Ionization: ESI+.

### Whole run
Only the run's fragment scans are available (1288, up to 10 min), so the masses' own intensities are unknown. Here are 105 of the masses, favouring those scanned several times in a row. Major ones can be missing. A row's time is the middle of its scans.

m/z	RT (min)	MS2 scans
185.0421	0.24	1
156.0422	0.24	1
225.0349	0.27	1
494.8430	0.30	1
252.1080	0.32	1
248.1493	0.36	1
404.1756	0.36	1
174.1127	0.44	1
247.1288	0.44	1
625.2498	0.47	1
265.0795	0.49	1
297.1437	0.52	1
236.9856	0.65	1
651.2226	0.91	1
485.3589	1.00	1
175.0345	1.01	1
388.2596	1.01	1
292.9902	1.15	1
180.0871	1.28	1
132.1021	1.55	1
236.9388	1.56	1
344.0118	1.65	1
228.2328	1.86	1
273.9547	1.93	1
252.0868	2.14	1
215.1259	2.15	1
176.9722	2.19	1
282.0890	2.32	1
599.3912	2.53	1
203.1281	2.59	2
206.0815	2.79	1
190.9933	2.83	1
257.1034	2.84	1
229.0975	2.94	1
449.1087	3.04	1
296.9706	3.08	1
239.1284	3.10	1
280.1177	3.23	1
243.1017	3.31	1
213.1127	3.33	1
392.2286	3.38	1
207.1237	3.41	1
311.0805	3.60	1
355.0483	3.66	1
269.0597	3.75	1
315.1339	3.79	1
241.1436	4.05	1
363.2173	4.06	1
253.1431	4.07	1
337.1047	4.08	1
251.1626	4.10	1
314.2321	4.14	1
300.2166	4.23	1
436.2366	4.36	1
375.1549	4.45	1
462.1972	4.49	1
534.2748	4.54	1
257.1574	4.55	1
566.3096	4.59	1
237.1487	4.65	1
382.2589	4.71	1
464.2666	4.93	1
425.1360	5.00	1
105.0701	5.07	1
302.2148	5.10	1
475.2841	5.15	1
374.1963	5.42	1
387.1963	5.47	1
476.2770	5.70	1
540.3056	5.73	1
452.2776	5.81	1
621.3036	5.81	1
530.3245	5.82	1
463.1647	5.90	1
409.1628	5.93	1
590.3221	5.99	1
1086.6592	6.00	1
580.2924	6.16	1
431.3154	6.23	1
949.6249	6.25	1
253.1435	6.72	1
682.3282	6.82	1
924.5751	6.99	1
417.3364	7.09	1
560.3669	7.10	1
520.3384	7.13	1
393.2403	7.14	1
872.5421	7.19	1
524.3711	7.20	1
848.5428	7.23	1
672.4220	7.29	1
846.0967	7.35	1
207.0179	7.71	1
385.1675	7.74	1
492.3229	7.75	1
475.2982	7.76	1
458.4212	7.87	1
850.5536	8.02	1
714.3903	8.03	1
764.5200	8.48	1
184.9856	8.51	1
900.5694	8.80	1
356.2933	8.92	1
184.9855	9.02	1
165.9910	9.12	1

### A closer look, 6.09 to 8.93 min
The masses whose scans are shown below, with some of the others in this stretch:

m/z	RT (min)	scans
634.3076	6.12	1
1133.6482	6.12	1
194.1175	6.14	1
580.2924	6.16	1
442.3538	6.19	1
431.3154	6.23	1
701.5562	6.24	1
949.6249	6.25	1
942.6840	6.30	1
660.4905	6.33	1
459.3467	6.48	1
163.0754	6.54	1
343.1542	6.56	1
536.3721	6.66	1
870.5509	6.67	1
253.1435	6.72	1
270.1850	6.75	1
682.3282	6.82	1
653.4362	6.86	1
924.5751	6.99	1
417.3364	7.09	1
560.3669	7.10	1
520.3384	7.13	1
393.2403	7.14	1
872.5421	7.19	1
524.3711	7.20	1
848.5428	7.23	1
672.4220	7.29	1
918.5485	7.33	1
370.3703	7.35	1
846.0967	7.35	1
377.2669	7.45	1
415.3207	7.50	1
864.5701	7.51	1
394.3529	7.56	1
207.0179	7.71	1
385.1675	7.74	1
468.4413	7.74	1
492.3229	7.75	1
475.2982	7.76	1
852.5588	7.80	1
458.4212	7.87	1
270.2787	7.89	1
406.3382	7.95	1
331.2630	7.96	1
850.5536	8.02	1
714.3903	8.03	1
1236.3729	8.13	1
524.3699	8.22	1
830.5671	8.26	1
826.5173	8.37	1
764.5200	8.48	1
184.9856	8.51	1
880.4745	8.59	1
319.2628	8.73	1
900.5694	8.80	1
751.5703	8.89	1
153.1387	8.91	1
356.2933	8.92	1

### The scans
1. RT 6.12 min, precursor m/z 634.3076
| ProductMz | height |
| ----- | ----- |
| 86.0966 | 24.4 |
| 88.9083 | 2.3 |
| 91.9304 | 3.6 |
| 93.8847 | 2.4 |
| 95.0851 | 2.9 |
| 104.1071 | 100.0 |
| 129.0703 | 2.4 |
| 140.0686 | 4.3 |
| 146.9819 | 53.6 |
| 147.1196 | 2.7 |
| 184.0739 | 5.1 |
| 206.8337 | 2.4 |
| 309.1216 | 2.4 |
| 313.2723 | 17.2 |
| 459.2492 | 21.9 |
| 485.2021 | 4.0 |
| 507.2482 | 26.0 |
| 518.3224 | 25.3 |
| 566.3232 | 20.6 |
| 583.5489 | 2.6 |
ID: By mass alone: 104.1071 C5H14NO+, 86.0966 C5H12N+. Commonly read as 104.1071 (choline), though other structures fit.

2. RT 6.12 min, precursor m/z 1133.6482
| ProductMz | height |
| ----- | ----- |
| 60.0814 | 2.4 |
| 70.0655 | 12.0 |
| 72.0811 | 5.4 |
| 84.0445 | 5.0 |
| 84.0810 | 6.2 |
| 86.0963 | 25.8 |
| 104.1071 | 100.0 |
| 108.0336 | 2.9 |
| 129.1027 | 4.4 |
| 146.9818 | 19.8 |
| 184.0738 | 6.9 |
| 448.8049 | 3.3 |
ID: A weak lead: LPC 21:5, C29H50NO7P, [2M+Na]+. This ion alone may not settle the call.

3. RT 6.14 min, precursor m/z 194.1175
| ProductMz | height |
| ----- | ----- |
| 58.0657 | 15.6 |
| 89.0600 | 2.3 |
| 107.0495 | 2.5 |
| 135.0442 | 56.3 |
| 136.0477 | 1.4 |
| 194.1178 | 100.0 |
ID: Neutral losses: C3H9N to 135.0442. Tentatively (4-carboxyphenyl)methyl-trimethylazanium, C[N+](C)(C)Cc1ccc(C(=O)O)cc1 (C11H16NO2, [M]+).
Possible structures for C11H16NO2 [M]+ (probability):
- (4-carboxyphenyl)methyl-trimethylazanium, C[N+](C)(C)Cc1ccc(C(=O)O)cc1: 58%
- (3-carboxyphenyl)methyl-trimethylazanium, C[N+](C)(C)Cc1cccc(C(=O)O)c1: 6%
- none of these: 36%

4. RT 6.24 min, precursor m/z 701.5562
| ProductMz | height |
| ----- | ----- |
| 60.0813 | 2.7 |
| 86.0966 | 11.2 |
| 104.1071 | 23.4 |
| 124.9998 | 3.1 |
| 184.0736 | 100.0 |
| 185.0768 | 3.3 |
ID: Fragments are those of a sphingomyelin. Mass fits SM 34:2;O2, C39H77N2O6P, as [M+H]+. Sum composition; the individual chains are not resolved.

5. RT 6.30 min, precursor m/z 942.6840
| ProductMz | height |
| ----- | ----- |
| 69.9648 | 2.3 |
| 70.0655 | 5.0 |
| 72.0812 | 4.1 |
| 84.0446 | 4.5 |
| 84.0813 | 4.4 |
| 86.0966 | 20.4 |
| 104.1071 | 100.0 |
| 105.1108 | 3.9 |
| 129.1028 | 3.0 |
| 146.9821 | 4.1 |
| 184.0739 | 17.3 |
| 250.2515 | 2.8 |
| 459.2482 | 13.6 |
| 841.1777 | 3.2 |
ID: By mass alone: 104.1071 C5H14NO+, 86.0966 C5H12N+. Commonly read as 104.1071 (choline), though other structures fit.

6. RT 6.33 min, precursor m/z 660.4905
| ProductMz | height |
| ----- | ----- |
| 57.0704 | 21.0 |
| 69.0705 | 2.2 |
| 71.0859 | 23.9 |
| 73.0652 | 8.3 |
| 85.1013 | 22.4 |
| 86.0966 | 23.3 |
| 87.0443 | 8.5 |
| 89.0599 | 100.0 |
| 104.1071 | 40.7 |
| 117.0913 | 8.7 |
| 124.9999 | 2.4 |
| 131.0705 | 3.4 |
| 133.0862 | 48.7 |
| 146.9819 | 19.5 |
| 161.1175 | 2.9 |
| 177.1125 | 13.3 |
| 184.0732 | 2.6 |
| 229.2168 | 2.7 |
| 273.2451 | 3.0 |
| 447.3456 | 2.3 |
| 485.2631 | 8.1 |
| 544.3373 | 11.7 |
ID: Ion formula C32H70NO12+; adduct and structure open. Class: Organooxygen compounds.

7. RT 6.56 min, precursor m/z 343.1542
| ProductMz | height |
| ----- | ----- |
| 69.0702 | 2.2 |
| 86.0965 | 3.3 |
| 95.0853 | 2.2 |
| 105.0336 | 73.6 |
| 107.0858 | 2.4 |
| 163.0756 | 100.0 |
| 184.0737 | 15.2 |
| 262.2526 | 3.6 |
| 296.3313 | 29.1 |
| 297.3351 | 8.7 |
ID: Ion formula C20H23O5+; adduct and structure open. Class: Benzene and substituted derivatives.

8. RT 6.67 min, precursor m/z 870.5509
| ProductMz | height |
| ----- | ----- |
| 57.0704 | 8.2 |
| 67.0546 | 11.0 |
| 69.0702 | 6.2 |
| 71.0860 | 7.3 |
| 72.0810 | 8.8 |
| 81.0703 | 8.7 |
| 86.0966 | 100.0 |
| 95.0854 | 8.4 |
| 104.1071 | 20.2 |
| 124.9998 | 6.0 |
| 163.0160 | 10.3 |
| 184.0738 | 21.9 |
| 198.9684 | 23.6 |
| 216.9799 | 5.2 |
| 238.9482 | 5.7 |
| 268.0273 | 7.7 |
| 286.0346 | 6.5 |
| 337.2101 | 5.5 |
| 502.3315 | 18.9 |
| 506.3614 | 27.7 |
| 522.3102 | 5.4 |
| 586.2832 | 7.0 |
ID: By mass alone: 104.1071 C5H14NO+, 86.0966 C5H12N+, 81.0703 C6H9+, 72.0810 C4H10N+, 67.0546 C5H7+. Commonly read as 104.1071 (choline), though other structures fit.

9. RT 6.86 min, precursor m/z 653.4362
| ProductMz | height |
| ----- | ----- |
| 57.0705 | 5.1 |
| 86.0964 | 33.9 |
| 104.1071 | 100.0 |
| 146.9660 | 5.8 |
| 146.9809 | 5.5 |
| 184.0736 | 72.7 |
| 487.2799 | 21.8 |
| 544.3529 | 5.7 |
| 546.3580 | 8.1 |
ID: By mass alone: 104.1071 C5H14NO+, 86.0964 C5H12N+, 57.0705 C4H9+. Commonly read as 104.1071 (choline), though other structures fit.

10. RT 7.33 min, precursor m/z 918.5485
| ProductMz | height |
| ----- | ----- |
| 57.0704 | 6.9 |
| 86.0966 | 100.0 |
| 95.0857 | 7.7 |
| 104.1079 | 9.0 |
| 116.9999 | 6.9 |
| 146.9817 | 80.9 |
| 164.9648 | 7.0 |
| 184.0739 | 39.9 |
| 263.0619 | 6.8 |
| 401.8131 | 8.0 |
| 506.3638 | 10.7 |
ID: By mass alone: 104.1079 C5H14NO+, 95.0857 C7H11+, 86.0966 C5H12N+, 57.0704 C4H9+.

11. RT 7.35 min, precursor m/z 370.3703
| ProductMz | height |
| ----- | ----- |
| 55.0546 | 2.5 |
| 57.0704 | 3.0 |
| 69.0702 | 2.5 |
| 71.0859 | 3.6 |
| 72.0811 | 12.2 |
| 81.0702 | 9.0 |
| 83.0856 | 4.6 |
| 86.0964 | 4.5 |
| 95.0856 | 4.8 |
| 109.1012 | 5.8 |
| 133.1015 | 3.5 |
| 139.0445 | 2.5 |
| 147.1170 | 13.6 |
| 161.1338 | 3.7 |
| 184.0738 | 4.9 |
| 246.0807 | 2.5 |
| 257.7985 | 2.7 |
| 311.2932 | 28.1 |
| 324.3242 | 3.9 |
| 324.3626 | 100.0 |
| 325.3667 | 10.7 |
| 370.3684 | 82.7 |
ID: By mass alone: 147.1170 C11H15+, 109.1012 C8H13+, 81.0702 C6H9+, 72.0811 C4H10N+. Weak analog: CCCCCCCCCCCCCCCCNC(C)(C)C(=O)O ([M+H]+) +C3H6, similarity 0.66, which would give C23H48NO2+.

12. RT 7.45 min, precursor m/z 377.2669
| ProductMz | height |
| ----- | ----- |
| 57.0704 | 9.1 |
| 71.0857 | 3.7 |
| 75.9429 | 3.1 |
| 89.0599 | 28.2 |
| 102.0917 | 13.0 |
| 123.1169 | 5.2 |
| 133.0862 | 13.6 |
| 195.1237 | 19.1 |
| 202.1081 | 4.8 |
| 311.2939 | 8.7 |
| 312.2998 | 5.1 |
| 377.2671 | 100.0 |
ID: Ion formula C21H38NaO4+; adduct and structure open. This ion alone may not settle the call.

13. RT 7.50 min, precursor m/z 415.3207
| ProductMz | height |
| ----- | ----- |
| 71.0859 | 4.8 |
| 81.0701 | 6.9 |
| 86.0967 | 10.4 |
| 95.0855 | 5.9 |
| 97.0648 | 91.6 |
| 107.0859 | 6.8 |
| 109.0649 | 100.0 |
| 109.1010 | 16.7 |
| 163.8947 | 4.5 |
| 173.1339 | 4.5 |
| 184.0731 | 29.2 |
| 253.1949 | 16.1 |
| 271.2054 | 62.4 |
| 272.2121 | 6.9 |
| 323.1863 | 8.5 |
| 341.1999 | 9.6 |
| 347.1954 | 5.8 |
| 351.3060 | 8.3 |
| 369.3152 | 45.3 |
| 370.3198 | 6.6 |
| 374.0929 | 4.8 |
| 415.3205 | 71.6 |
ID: Neutral losses: CH2O2 to 369.3152. By mass alone: 109.1010 C8H13+, 109.0649 C7H9O+, 107.0859 C8H11+, 86.0967 C5H12N+, 81.0701 C6H9+.

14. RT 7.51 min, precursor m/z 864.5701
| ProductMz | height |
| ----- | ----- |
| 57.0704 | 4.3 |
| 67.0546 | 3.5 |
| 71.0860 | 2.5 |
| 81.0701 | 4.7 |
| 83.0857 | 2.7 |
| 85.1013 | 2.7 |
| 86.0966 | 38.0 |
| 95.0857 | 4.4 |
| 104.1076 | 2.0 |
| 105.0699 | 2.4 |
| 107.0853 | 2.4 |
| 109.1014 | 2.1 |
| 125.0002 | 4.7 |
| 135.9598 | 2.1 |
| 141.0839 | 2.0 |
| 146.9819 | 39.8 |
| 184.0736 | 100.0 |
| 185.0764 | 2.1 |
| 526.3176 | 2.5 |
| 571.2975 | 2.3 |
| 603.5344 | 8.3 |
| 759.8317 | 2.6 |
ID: Tentative composition C46H84NNaO10P+. This ion alone may not settle the call.

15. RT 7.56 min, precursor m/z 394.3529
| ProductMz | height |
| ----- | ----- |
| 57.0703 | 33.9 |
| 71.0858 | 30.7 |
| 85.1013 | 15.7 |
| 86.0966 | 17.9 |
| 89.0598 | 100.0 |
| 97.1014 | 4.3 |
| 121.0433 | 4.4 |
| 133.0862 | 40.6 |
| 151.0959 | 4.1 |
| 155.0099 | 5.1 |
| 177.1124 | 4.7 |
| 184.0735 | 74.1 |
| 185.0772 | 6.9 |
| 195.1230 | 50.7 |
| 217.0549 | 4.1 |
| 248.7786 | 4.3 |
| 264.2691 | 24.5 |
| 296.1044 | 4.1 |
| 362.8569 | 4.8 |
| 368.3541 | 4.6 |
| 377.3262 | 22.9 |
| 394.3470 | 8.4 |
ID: Neutral losses: NH3 to 377.3262. By mass alone: 133.0862 C6H13O3+, 89.0598 C4H9O2+, 86.0966 C5H12N+, 71.0858 C5H11+, 57.0703 C4H9+. Commonly read as 133.0862 (polyethylene glycol unit), 89.0598 (polyethylene glycol unit), though other structures fit.

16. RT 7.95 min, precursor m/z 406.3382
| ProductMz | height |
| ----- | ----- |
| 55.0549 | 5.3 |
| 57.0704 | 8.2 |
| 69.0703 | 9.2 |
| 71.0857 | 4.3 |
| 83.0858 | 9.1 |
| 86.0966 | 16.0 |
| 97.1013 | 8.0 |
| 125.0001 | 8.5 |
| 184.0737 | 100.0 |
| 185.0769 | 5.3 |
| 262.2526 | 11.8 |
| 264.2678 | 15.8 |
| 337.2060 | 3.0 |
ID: By mass alone: 97.1013 C7H13+, 86.0966 C5H12N+, 83.0858 C6H11+, 69.0703 C5H9+, 57.0704 C4H9+.

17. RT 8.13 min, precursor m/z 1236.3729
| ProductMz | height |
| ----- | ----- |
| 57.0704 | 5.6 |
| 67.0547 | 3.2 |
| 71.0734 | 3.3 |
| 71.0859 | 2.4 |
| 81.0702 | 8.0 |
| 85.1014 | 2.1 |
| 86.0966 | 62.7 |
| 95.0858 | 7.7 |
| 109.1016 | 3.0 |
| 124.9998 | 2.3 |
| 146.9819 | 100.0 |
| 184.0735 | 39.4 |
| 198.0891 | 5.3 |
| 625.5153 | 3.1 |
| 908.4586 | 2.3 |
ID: By mass alone: 95.0858 C7H11+, 86.0966 C5H12N+, 81.0702 C6H9+, 57.0704 C4H9+.

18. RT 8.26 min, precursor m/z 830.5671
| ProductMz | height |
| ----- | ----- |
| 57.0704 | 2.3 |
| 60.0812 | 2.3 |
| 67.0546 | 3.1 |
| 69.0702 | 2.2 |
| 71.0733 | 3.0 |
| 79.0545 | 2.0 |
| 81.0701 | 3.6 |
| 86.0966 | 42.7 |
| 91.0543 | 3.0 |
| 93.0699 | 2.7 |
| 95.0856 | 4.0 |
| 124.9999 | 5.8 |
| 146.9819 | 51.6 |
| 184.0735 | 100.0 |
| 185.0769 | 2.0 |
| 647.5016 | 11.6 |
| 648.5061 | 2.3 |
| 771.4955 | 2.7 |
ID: Ion formula C46H82NNaO8P+; adduct and structure open. Class: Glycerophospholipids.

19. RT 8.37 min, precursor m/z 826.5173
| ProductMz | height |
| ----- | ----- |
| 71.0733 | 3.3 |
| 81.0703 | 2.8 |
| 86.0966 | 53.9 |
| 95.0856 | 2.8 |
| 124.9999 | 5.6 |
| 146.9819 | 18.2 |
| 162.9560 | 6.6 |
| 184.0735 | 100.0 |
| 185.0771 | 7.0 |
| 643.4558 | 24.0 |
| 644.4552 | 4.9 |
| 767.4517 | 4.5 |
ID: Ion formula C42H78NNaO11P+; adduct and structure open. Class: Glycerophospholipids.

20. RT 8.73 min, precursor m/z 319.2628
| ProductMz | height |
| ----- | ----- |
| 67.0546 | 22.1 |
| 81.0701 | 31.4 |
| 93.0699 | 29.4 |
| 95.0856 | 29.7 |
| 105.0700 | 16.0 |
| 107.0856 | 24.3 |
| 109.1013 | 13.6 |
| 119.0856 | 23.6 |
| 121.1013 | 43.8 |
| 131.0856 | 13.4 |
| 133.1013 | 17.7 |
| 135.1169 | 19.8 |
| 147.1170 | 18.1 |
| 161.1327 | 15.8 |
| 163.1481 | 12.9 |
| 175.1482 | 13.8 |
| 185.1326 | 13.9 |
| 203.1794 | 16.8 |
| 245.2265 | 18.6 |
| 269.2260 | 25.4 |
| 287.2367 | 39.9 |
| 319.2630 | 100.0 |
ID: Level 3: C21H34O2 | [M+H]+ | FA 20:4 methyl ester or isomer. Double-bond position and branching are not determined.

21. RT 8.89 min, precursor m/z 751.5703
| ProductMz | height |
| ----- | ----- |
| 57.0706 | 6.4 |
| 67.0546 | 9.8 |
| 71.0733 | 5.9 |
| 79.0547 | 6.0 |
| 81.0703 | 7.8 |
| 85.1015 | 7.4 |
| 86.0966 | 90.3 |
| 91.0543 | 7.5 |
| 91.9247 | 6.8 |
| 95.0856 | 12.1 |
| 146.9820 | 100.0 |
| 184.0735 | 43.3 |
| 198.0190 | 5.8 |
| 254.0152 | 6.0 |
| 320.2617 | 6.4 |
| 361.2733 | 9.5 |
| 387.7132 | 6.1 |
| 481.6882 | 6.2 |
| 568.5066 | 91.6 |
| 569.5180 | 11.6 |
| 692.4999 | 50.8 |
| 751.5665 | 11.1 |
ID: Ion C41H81N2NaO6P+, likely [M+Na]+ of C41H81N2O6P; structure open.

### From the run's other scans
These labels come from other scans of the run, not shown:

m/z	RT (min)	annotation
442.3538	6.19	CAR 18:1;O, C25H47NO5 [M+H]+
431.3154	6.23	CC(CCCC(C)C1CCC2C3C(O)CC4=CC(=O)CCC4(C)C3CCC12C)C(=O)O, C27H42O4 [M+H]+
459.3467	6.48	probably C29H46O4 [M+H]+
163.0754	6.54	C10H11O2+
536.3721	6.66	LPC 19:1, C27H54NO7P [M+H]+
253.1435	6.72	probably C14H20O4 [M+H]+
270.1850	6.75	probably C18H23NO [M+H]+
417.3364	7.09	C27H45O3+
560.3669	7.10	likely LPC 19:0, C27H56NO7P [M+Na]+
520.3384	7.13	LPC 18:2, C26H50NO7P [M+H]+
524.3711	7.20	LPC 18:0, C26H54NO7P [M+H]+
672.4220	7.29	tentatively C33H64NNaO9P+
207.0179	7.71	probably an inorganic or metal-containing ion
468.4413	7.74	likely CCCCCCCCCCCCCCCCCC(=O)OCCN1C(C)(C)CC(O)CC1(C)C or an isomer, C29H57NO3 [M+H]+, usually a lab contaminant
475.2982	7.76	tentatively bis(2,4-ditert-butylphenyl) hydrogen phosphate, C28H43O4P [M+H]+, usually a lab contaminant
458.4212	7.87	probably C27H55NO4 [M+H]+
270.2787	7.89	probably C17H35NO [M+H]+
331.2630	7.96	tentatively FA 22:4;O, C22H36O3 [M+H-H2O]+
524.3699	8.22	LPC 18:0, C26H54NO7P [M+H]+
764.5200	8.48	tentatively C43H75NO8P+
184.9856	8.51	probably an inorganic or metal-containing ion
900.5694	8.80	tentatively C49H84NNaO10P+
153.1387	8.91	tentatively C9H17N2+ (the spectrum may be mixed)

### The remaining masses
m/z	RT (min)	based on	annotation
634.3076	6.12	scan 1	unlabelled
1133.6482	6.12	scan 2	tentatively LPC 21:5, C29H50NO7P [2M+Na]+
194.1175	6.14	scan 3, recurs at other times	tentatively (4-carboxyphenyl)methyl-trimethylazanium, C11H16NO2 [M]+, usually a lab contaminant (perhaps background, or a peak's tail)
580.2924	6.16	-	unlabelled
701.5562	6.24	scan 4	SM 34:2;O2, C39H77N2O6P [M+H]+
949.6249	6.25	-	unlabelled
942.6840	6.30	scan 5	unlabelled
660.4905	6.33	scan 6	C32H70NO12+
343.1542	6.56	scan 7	C20H23O5+
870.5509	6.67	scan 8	unlabelled
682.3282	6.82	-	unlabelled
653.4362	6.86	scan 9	unlabelled
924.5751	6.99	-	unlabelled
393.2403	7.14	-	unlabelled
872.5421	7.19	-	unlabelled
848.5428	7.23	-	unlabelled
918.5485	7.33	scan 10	unlabelled
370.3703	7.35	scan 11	unlabelled
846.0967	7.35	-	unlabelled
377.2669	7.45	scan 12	probably C21H38NaO4+
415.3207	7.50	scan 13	unlabelled
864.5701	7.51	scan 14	tentatively C46H84NNaO10P+
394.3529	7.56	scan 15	unlabelled
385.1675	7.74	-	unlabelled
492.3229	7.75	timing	probably [M+NH4]+ of the molecule that gives 475.2982 (C28H43O4P), usually a lab contaminant
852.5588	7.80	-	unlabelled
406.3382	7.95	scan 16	unlabelled
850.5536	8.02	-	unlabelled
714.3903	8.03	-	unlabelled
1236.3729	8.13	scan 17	unlabelled
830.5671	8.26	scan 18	C46H82NNaO8P+
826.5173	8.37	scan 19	C42H78NNaO11P+
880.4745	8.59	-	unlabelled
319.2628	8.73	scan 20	tentatively FA 20:4 methyl ester or an isomer, C21H34O2 [M+H]+
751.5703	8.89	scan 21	probably C41H81N2O6P [M+Na]+
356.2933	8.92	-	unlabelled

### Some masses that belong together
- At 7.76 min, 2 masses probably come from one molecule, tentatively bis(2,4-ditert-butylphenyl) hydrogen phosphate (C28H43O4P), usually a lab contaminant: 475.2982 [M+H]+ and 492.3229 [M+NH4]+.